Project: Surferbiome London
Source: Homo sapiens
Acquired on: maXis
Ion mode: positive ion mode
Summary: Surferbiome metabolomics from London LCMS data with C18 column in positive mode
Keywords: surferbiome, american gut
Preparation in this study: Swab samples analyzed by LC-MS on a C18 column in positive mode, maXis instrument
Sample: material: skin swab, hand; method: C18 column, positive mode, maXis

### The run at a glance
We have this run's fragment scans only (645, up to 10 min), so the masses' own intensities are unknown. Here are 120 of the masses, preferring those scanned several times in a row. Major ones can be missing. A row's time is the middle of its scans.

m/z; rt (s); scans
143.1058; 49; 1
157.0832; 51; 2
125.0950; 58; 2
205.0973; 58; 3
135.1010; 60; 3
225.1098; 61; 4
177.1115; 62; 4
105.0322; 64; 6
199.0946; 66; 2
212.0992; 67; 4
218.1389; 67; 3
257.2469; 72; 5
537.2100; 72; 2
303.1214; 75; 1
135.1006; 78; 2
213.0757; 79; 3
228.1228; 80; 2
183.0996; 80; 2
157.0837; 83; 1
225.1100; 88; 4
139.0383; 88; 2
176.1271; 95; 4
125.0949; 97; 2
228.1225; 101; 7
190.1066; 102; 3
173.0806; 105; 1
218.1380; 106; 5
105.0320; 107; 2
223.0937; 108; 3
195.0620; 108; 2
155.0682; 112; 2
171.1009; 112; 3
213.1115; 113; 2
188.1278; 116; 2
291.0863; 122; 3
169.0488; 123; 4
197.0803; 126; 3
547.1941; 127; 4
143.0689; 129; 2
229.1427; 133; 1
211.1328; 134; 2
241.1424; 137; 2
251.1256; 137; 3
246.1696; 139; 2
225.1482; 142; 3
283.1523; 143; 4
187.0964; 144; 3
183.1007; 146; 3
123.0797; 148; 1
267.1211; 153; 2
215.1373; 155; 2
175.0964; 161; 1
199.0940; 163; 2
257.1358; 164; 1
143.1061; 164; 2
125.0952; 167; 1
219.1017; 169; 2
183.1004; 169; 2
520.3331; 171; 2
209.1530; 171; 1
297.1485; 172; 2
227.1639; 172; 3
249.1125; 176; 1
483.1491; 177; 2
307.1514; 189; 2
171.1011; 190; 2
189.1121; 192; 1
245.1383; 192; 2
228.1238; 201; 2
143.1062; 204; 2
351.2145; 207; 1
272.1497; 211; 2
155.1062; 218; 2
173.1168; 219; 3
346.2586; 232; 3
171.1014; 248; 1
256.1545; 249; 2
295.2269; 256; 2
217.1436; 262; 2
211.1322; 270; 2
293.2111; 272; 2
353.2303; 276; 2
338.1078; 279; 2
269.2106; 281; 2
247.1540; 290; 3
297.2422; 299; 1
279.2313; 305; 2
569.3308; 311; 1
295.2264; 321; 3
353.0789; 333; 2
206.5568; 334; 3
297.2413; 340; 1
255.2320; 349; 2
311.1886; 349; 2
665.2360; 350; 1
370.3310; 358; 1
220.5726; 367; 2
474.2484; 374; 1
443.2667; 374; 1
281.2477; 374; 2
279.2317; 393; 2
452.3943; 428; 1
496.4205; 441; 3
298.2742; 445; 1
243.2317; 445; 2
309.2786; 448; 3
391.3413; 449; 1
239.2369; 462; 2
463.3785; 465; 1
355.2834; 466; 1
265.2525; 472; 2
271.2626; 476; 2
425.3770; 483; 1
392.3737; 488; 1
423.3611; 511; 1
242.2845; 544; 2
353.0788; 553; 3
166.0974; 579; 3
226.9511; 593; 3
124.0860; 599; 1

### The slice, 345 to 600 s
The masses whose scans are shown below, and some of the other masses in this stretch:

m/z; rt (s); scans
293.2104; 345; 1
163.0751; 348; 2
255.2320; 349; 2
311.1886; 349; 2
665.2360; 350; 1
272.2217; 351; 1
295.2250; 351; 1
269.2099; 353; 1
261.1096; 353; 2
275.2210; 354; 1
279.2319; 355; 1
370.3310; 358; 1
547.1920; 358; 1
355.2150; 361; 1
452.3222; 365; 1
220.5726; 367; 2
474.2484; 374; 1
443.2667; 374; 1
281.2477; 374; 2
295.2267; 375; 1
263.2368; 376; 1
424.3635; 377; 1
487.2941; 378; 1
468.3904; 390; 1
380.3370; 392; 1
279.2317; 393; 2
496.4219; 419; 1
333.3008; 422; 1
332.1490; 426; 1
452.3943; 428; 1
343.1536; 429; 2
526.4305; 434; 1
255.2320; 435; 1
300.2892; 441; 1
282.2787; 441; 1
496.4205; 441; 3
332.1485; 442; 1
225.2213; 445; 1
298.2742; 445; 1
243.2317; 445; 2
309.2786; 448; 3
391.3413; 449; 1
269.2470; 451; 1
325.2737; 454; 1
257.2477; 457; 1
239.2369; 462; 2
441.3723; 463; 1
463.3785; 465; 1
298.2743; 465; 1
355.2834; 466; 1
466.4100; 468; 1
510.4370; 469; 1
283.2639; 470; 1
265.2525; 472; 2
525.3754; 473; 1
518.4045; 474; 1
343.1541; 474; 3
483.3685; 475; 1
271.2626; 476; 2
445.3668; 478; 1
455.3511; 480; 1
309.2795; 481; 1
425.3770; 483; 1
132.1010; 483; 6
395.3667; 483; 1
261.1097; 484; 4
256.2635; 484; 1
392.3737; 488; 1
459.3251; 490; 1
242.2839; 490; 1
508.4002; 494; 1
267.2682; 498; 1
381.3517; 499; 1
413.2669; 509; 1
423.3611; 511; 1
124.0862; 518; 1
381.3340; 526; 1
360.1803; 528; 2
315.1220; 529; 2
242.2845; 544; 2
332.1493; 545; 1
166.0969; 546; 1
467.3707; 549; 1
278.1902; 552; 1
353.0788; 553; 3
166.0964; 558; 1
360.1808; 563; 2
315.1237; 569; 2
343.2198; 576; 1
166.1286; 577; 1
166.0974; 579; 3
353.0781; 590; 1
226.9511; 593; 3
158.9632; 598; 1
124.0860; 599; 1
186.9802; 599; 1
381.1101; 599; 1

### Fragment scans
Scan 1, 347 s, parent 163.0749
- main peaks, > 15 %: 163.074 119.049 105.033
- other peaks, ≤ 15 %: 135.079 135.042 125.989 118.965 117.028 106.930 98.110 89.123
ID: Ion formula probably C10H11O2+.

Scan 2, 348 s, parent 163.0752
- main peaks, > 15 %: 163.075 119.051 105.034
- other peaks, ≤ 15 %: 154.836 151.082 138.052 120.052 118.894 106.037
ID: Ion formula probably C10H11O2+. This scan alone may not settle the call.

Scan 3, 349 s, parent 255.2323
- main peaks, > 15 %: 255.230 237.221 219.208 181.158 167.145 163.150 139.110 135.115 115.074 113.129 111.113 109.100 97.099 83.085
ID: The ion is C16H31O2+. Much of the strong signal is not assigned to this ion.

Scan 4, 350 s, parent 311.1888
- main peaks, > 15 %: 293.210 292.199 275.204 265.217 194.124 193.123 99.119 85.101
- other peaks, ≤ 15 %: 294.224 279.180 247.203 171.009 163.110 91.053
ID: By mass alone: 85.101 C6H13+.

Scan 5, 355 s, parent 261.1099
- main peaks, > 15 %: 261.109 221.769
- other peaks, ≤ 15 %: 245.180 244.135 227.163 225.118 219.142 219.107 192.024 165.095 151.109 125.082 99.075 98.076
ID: The ion is C13H18NaO4+. Another ion of the same compound would help confirm this.

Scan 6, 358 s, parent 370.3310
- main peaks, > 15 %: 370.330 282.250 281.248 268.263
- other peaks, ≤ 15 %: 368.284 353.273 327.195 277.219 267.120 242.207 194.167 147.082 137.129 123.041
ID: The ion is C22H44NO3+.

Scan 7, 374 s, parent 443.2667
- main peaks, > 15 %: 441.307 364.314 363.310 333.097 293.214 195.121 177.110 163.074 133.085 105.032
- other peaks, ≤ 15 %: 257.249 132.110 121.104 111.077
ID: Not annotated.

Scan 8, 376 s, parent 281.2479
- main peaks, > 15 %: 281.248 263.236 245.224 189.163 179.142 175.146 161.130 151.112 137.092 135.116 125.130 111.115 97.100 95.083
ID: The ion is C18H33O2+. This scan alone may not settle the call. Estimated probability 0.98.
Peak assignments: m/z 281.248 precursor; m/z 263.236 C18H31O+ (loss of H2O); m/z 245.224 C18H29+ (loss of 2 H2O); m/z 179.142 C12H19O+; m/z 151.112 C10H15O+; m/z 135.116 C10H15+; m/z 97.100 C7H13+

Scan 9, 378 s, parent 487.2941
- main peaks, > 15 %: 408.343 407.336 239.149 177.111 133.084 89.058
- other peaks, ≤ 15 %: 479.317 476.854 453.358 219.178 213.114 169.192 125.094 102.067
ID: Ion formula probably C22H47O9S+. Estimated probability 0.57.
Peak assignments: m/z 407.336 C22H47O6+ (loss of SO3); m/z 239.149 C10H23O6+; m/z 219.178 C12H27OS+; m/z 177.111 C8H17O4+; m/z 133.084 C6H13O3+; m/z 89.058 C4H9O2+
Chance of each structure for C22H46O9S [M+H]+: C12-alkyl-5-ethoxy-sulfate, CCCCCCCCCCCCOCCOCCOCCOCCOCCOS(=O)(=O)O 38%; CCCCCCCCOCCCOCCCOCCCOCCCOCCOS(=O)(=O)O 5%; other 57%

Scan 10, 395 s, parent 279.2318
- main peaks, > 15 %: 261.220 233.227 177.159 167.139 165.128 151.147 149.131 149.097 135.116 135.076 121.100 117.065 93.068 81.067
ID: The ion is C18H31O2+.

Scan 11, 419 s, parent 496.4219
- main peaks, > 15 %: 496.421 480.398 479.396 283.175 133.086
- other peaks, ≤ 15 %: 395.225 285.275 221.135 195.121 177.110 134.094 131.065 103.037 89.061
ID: Ion formula probably C26H58NO7+. This scan alone may not settle the call.

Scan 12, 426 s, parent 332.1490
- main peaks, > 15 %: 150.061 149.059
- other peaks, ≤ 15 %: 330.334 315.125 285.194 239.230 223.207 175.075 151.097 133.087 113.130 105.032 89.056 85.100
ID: Ion formula probably C18H22NO5+. Estimated probability 0.79.
Peak assignments: m/z 149.059 C9H9O2+

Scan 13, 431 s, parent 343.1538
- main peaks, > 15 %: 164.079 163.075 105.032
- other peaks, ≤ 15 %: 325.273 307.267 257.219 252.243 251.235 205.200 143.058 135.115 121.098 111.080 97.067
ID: Tentatively Di(propylene glycol) dibenzoate, CC(COCC(C)OC(=O)c1ccccc1)OC(=O)c1ccccc1 (C20H22O5, [M+H]+). Estimated probability 0.54.
Peak assignments: m/z 163.075 C10H11O2+; m/z 111.080 C7H11O+; m/z 105.032 C7H5O+
Chance of each structure for C20H22O5 [M+H]+: Di(propylene glycol) dibenzoate, CC(COCC(C)OC(=O)c1ccccc1)OC(=O)c1ccccc1 54%; 2-(2-benzoyloxypropoxy)propyl benzoate, CC(COC(=O)c1ccccc1)OCC(C)OC(=O)c1ccccc1 8%; 3-(3-benzoyloxypropoxy)propyl benzoate, O=C(OCCCOCCCOC(=O)c1ccccc1)c1ccccc1 6%; other 32%

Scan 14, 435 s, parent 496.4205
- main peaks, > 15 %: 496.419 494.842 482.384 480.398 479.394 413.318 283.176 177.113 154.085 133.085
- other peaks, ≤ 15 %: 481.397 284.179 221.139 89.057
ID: Tentatively 3,6,9,12,15,18-Hexaoxadotriacontan-1-ol, CCCCCCCCCCCCCCOCCOCCOCCOCCOCCOCCO or a related isomer (C26H54O7, [M+NH4]+). Estimated probability 0.51.
Peak assignments: m/z 496.419 precursor; m/z 479.394 C26H55O7+ (loss of NH3); m/z 283.176 C12H27O7+; m/z 154.085 C8H12NO2+

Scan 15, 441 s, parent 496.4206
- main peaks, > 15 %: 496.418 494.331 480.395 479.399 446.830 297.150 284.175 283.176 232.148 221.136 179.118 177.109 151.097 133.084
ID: Ion C26H58NO7+, likely [M+NH4]+ of C26H54O7; structure open.

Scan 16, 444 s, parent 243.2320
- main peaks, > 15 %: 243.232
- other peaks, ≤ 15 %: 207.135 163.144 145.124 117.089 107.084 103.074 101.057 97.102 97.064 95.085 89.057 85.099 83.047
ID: The ion is C15H31O2+.

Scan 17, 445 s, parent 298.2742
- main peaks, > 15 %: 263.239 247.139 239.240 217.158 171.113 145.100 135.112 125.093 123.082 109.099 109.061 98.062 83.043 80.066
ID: Ion formula probably C18H36NO2+. Much of the strong signal is not assigned to this ion.

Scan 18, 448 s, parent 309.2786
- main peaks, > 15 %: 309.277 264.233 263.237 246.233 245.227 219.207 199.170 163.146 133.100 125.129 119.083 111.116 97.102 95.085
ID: Probably FA 18:2 ethyl ester, C20H36O2, as [M+H]+.

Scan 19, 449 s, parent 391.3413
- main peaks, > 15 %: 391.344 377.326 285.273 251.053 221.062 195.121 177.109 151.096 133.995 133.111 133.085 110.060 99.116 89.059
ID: By mass alone: 110.060 C6H8NO+, 99.116 C7H15+, 89.059 C4H9O2+. Commonly read as 89.059 (polyethylene glycol unit), though other structures fit.

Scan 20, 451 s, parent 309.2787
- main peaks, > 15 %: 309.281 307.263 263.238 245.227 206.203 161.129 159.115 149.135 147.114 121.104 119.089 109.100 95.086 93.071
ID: Ion formula probably C20H37O2+. Much of the strong signal is not assigned to this ion.

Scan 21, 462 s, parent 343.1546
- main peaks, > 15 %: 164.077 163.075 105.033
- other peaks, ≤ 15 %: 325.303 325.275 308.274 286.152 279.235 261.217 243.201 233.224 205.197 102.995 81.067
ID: [M+H]+ of C20H22O5; probably Di(propylene glycol) dibenzoate, CC(COCC(C)OC(=O)c1ccccc1)OC(=O)c1ccccc1 or a near isomer. Estimated probability 0.74. Class: Benzene and substituted derivatives.
Peak assignments: m/z 163.075 C10H11O2+; m/z 105.033 C7H5O+
Chance of each structure for C20H22O5 [M+H]+: Di(propylene glycol) dibenzoate, CC(COCC(C)OC(=O)c1ccccc1)OC(=O)c1ccccc1 43%; 2-(2-benzoyloxypropoxy)propyl benzoate, CC(COC(=O)c1ccccc1)OCC(C)OC(=O)c1ccccc1 5%; 3-(3-benzoyloxypropoxy)propyl benzoate, O=C(OCCCOCCCOC(=O)c1ccccc1)c1ccccc1 5%; other 47%

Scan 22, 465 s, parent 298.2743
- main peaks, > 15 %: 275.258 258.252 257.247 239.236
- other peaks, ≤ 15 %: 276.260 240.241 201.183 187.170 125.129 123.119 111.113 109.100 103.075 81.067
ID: Ion formula probably C18H36NO2+. Another ion of the same compound would help confirm this. Estimated probability 0.74.
Peak assignments: m/z 257.247 C16H33O2+ (loss of C2H3N); m/z 239.236 C16H31O+ (loss of C2H5NO); m/z 201.183 C12H25O2+ (loss of C6H11N); m/z 103.075 C5H11O2+

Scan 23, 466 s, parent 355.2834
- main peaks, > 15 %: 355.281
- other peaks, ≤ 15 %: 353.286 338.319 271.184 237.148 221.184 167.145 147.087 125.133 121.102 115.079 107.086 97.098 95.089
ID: Ion formula probably C21H39O4+. This scan alone may not settle the call.

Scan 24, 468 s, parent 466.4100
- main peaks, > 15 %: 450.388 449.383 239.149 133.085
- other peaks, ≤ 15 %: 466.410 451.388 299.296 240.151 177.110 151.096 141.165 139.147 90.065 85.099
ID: Tentatively CCCCCCCCCCCCCCCOCCOCCOCCOCCOCCO or a related isomer (C25H52O6, [M+NH4]+). Estimated probability 0.55. Class: Organooxygen compounds.
Peak assignments: m/z 466.410 precursor; m/z 449.383 C25H53O6+ (loss of NH3); m/z 239.149 C10H23O6+; m/z 151.096 C6H15O4+

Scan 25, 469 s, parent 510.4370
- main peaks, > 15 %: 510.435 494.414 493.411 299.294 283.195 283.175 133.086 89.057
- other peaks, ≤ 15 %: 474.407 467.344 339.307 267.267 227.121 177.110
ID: The ion is C27H60NO7+. This scan alone may not settle the call.

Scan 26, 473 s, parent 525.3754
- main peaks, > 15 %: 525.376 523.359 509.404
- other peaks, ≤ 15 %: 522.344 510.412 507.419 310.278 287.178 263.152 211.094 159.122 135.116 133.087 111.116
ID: By mass alone: 135.116 C10H15+, 111.116 C8H15+.

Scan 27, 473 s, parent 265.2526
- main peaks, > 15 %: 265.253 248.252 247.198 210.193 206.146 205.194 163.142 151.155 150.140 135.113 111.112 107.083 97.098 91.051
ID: The ion is C18H33O+. Much of the strong signal is not assigned to this ion.

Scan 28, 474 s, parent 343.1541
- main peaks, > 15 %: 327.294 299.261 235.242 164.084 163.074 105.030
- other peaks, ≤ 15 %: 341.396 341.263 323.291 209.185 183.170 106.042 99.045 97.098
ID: Tentatively Di(propylene glycol) dibenzoate, CC(COCC(C)OC(=O)c1ccccc1)OC(=O)c1ccccc1 or a related isomer (C20H22O5, [M+H]+). Much of the strong signal is not assigned to this ion.

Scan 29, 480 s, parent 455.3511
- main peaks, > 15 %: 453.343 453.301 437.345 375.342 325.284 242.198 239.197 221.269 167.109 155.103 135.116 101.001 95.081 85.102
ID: Ion formula probably C30H47O3+. Much of the strong signal is not assigned to this ion.

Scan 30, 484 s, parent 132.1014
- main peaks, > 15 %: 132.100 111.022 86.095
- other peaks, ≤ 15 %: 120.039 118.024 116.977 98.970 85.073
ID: Ion C6H14NO2+, likely [M+H]+ of C6H13NO2; structure open. Estimated probability 0.79. Class: Carboxylic acids and derivatives.
Peak assignments: m/z 132.100 precursor; m/z 86.095 C5H12N+ (loss of CH2O2)
Chance of each structure for C6H13NO2 [M+H]+: Isoleucine, CCC(C)C(N)C(=O)O 15%; Leucine, CC(C)CC(N)C(=O)O 4%; other 81%

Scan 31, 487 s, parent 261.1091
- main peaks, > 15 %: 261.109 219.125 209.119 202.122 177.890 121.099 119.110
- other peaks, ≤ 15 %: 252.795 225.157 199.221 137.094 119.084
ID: Ion formula probably C13H18NaO4+. Another ion of the same compound would help confirm this.

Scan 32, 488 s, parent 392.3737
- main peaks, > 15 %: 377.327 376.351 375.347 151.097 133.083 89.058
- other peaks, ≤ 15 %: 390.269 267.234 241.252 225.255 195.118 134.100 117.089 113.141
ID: Ion formula probably C22H50NO4+. Much of the strong signal is not assigned to this ion.

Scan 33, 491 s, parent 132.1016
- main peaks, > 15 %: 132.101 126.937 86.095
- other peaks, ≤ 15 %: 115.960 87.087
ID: Ion formula probably C6H14NO2+.

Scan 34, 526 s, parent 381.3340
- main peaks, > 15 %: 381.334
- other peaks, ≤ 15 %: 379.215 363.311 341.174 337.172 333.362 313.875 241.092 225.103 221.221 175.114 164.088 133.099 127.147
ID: Ion formula probably C22H46NaO3+. Another ion of the same compound would help confirm this.

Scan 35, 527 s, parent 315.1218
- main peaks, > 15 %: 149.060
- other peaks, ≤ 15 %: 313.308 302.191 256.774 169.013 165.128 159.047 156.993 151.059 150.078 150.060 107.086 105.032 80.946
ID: [M+H]+ of C18H18O5, probably Diethylene glycol dibenzoate, O=C(OCCOCCOC(=O)c1ccccc1)c1ccccc1. This scan alone may not settle the call. Estimated probability 0.74.
Peak assignments: m/z 169.013 C7H5O5+; m/z 151.059 C5H11O5+; m/z 149.060 C9H9O2+; m/z 107.086 C8H11+
Chance of each structure for C18H18O5 [M+H]+: Diethylene glycol dibenzoate, O=C(OCCOCCOC(=O)c1ccccc1)c1ccccc1 74%; other 26%

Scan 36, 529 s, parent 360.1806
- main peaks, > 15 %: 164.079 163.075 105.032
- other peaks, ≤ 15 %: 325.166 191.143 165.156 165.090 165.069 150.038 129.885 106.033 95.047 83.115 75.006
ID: The ion is C20H26NO5+. This scan alone may not settle the call. Estimated probability 0.93.
Peak assignments: m/z 163.075 C10H11O2+

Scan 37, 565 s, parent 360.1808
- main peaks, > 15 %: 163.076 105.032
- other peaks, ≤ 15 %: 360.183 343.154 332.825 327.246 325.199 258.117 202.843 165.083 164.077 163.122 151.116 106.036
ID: The ion is C20H26NO5+. This scan alone may not settle the call.

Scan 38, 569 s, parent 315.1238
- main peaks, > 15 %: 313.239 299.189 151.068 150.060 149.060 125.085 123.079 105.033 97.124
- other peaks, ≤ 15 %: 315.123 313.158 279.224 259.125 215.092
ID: Tentatively Diethylene glycol dibenzoate, O=C(OCCOCCOC(=O)c1ccccc1)c1ccccc1 (C18H18O5, [M+H]+).

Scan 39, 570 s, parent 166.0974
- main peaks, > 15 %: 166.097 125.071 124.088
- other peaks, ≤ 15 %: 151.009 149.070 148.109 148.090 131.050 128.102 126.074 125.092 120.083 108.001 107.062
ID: Ion formula probably C8H12N3O+.

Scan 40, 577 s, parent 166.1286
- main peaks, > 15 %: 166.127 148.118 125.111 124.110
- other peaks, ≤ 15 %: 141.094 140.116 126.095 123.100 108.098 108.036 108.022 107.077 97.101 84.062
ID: Losses from the precursor: H2O to 148.118.

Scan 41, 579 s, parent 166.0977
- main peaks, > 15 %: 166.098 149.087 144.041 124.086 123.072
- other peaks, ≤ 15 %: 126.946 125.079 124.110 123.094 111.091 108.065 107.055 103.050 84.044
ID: Ion formula probably C8H12N3O+.

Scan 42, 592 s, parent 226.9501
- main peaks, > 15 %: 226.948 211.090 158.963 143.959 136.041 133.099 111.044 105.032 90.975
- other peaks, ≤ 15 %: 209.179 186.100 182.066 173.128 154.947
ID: Reads as salt cluster ion. This scan alone may not settle the call. Estimated probability 0.92.

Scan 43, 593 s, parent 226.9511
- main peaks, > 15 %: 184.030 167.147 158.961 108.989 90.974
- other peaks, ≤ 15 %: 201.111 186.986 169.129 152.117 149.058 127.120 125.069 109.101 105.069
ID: Reads as salt cluster ion. This scan alone may not settle the call. Estimated probability 0.95.

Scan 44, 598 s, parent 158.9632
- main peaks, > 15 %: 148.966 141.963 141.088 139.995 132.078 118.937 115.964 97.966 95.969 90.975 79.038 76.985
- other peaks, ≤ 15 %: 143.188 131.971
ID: Reads as salt cluster ion. Estimated probability 0.65.

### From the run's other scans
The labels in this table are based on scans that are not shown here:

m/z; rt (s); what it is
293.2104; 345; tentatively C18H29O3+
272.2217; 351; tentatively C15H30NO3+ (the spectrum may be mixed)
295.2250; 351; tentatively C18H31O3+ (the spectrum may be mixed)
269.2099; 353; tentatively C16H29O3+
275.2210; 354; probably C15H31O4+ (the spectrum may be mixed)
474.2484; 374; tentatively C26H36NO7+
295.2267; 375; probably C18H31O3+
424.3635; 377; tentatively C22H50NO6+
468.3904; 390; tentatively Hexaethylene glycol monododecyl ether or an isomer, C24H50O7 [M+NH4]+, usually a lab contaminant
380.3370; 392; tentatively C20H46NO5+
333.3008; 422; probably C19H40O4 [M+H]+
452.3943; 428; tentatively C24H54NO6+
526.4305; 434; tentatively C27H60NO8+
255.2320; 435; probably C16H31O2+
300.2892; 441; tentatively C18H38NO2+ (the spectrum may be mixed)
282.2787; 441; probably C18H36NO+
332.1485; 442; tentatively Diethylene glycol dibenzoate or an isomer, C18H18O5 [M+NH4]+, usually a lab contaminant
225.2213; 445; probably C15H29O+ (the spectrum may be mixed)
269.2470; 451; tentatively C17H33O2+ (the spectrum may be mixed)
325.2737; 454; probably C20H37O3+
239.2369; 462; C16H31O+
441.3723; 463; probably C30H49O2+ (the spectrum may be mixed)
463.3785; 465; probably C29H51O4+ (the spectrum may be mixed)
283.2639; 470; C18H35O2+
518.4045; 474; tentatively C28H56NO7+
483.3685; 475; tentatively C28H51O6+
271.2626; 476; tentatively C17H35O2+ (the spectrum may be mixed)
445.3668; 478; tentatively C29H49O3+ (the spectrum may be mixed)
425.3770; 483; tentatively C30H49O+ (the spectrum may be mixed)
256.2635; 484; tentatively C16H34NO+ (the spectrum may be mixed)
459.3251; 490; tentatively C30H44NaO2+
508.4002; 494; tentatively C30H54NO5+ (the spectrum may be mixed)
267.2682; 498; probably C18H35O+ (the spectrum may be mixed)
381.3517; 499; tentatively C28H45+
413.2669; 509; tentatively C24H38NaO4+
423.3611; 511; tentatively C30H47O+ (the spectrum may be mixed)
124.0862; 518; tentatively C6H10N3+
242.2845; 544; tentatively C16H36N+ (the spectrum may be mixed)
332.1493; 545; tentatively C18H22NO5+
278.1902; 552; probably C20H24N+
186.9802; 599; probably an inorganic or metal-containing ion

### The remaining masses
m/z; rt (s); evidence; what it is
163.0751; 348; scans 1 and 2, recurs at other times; tentatively C10H11O2+ (perhaps background, or a peak's tail)
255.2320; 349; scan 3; probably C16H31O2+ (the spectrum may be mixed)
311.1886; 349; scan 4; unlabelled
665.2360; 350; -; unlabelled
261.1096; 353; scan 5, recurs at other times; probably C13H18NaO4+ (perhaps background, or a peak's tail)
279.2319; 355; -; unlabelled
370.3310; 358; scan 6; probably C22H44NO3+
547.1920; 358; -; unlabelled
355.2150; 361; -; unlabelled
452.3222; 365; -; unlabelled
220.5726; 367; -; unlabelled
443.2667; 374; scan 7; unlabelled
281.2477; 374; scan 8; probably C18H33O2+
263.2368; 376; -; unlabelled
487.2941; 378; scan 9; tentatively C22H47O9S+
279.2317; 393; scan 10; probably C18H31O2+
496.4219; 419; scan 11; tentatively C26H58NO7+
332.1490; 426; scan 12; tentatively C18H22NO5+
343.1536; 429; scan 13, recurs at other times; tentatively Di(propylene glycol) dibenzoate, C20H22O5 [M+H]+, usually a lab contaminant (perhaps background, or a peak's tail)
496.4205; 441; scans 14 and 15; tentatively 3,6,9,12,15,18-Hexaoxadotriacontan-1-ol or an isomer, C26H54O7 [M+NH4]+, usually a lab contaminant
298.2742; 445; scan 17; tentatively C18H36NO2+ (the spectrum may be mixed)
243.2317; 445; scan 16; probably C15H31O2+
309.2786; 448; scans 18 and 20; likely FA 18:2 ethyl ester, C20H36O2 [M+H]+
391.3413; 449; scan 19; unlabelled
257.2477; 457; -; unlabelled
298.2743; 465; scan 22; tentatively C18H36NO2+
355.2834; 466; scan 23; tentatively C21H39O4+
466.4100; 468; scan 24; tentatively CCCCCCCCCCCCCCCOCCOCCOCCOCCOCCO or an isomer, C25H52O6 [M+NH4]+, usually a lab contaminant
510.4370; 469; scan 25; probably C27H60NO7+
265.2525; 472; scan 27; probably C18H33O+ (the spectrum may be mixed)
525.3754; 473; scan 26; unlabelled
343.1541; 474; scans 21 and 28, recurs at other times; likely Di(propylene glycol) dibenzoate or an isomer, C20H22O5 [M+H]+, usually a lab contaminant (perhaps background, or a peak's tail)
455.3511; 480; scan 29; tentatively C30H47O3+ (the spectrum may be mixed)
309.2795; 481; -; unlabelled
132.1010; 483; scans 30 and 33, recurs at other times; probably C6H13NO2 [M+H]+ (perhaps background, or a peak's tail)
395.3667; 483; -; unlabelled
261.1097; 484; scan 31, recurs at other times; tentatively C13H18NaO4+ (perhaps background, or a peak's tail)
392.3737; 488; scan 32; tentatively C22H50NO4+ (the spectrum may be mixed)
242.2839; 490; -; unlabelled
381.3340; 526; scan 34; tentatively C22H46NaO3+
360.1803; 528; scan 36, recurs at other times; probably C20H26NO5+ (perhaps background, or a peak's tail)
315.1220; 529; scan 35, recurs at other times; likely Diethylene glycol dibenzoate, C18H18O5 [M+H]+, usually a lab contaminant (perhaps background, or a peak's tail)
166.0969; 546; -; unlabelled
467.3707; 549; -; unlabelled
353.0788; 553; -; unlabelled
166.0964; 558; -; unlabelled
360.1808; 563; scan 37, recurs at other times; probably C20H26NO5+ (perhaps background, or a peak's tail)
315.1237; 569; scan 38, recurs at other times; tentatively Diethylene glycol dibenzoate, C18H18O5 [M+H]+, usually a lab contaminant (perhaps background, or a peak's tail)
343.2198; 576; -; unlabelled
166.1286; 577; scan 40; unlabelled
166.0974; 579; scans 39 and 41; tentatively C8H12N3O+
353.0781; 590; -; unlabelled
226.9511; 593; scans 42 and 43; probably a salt cluster ion
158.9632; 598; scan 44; probably a salt cluster ion
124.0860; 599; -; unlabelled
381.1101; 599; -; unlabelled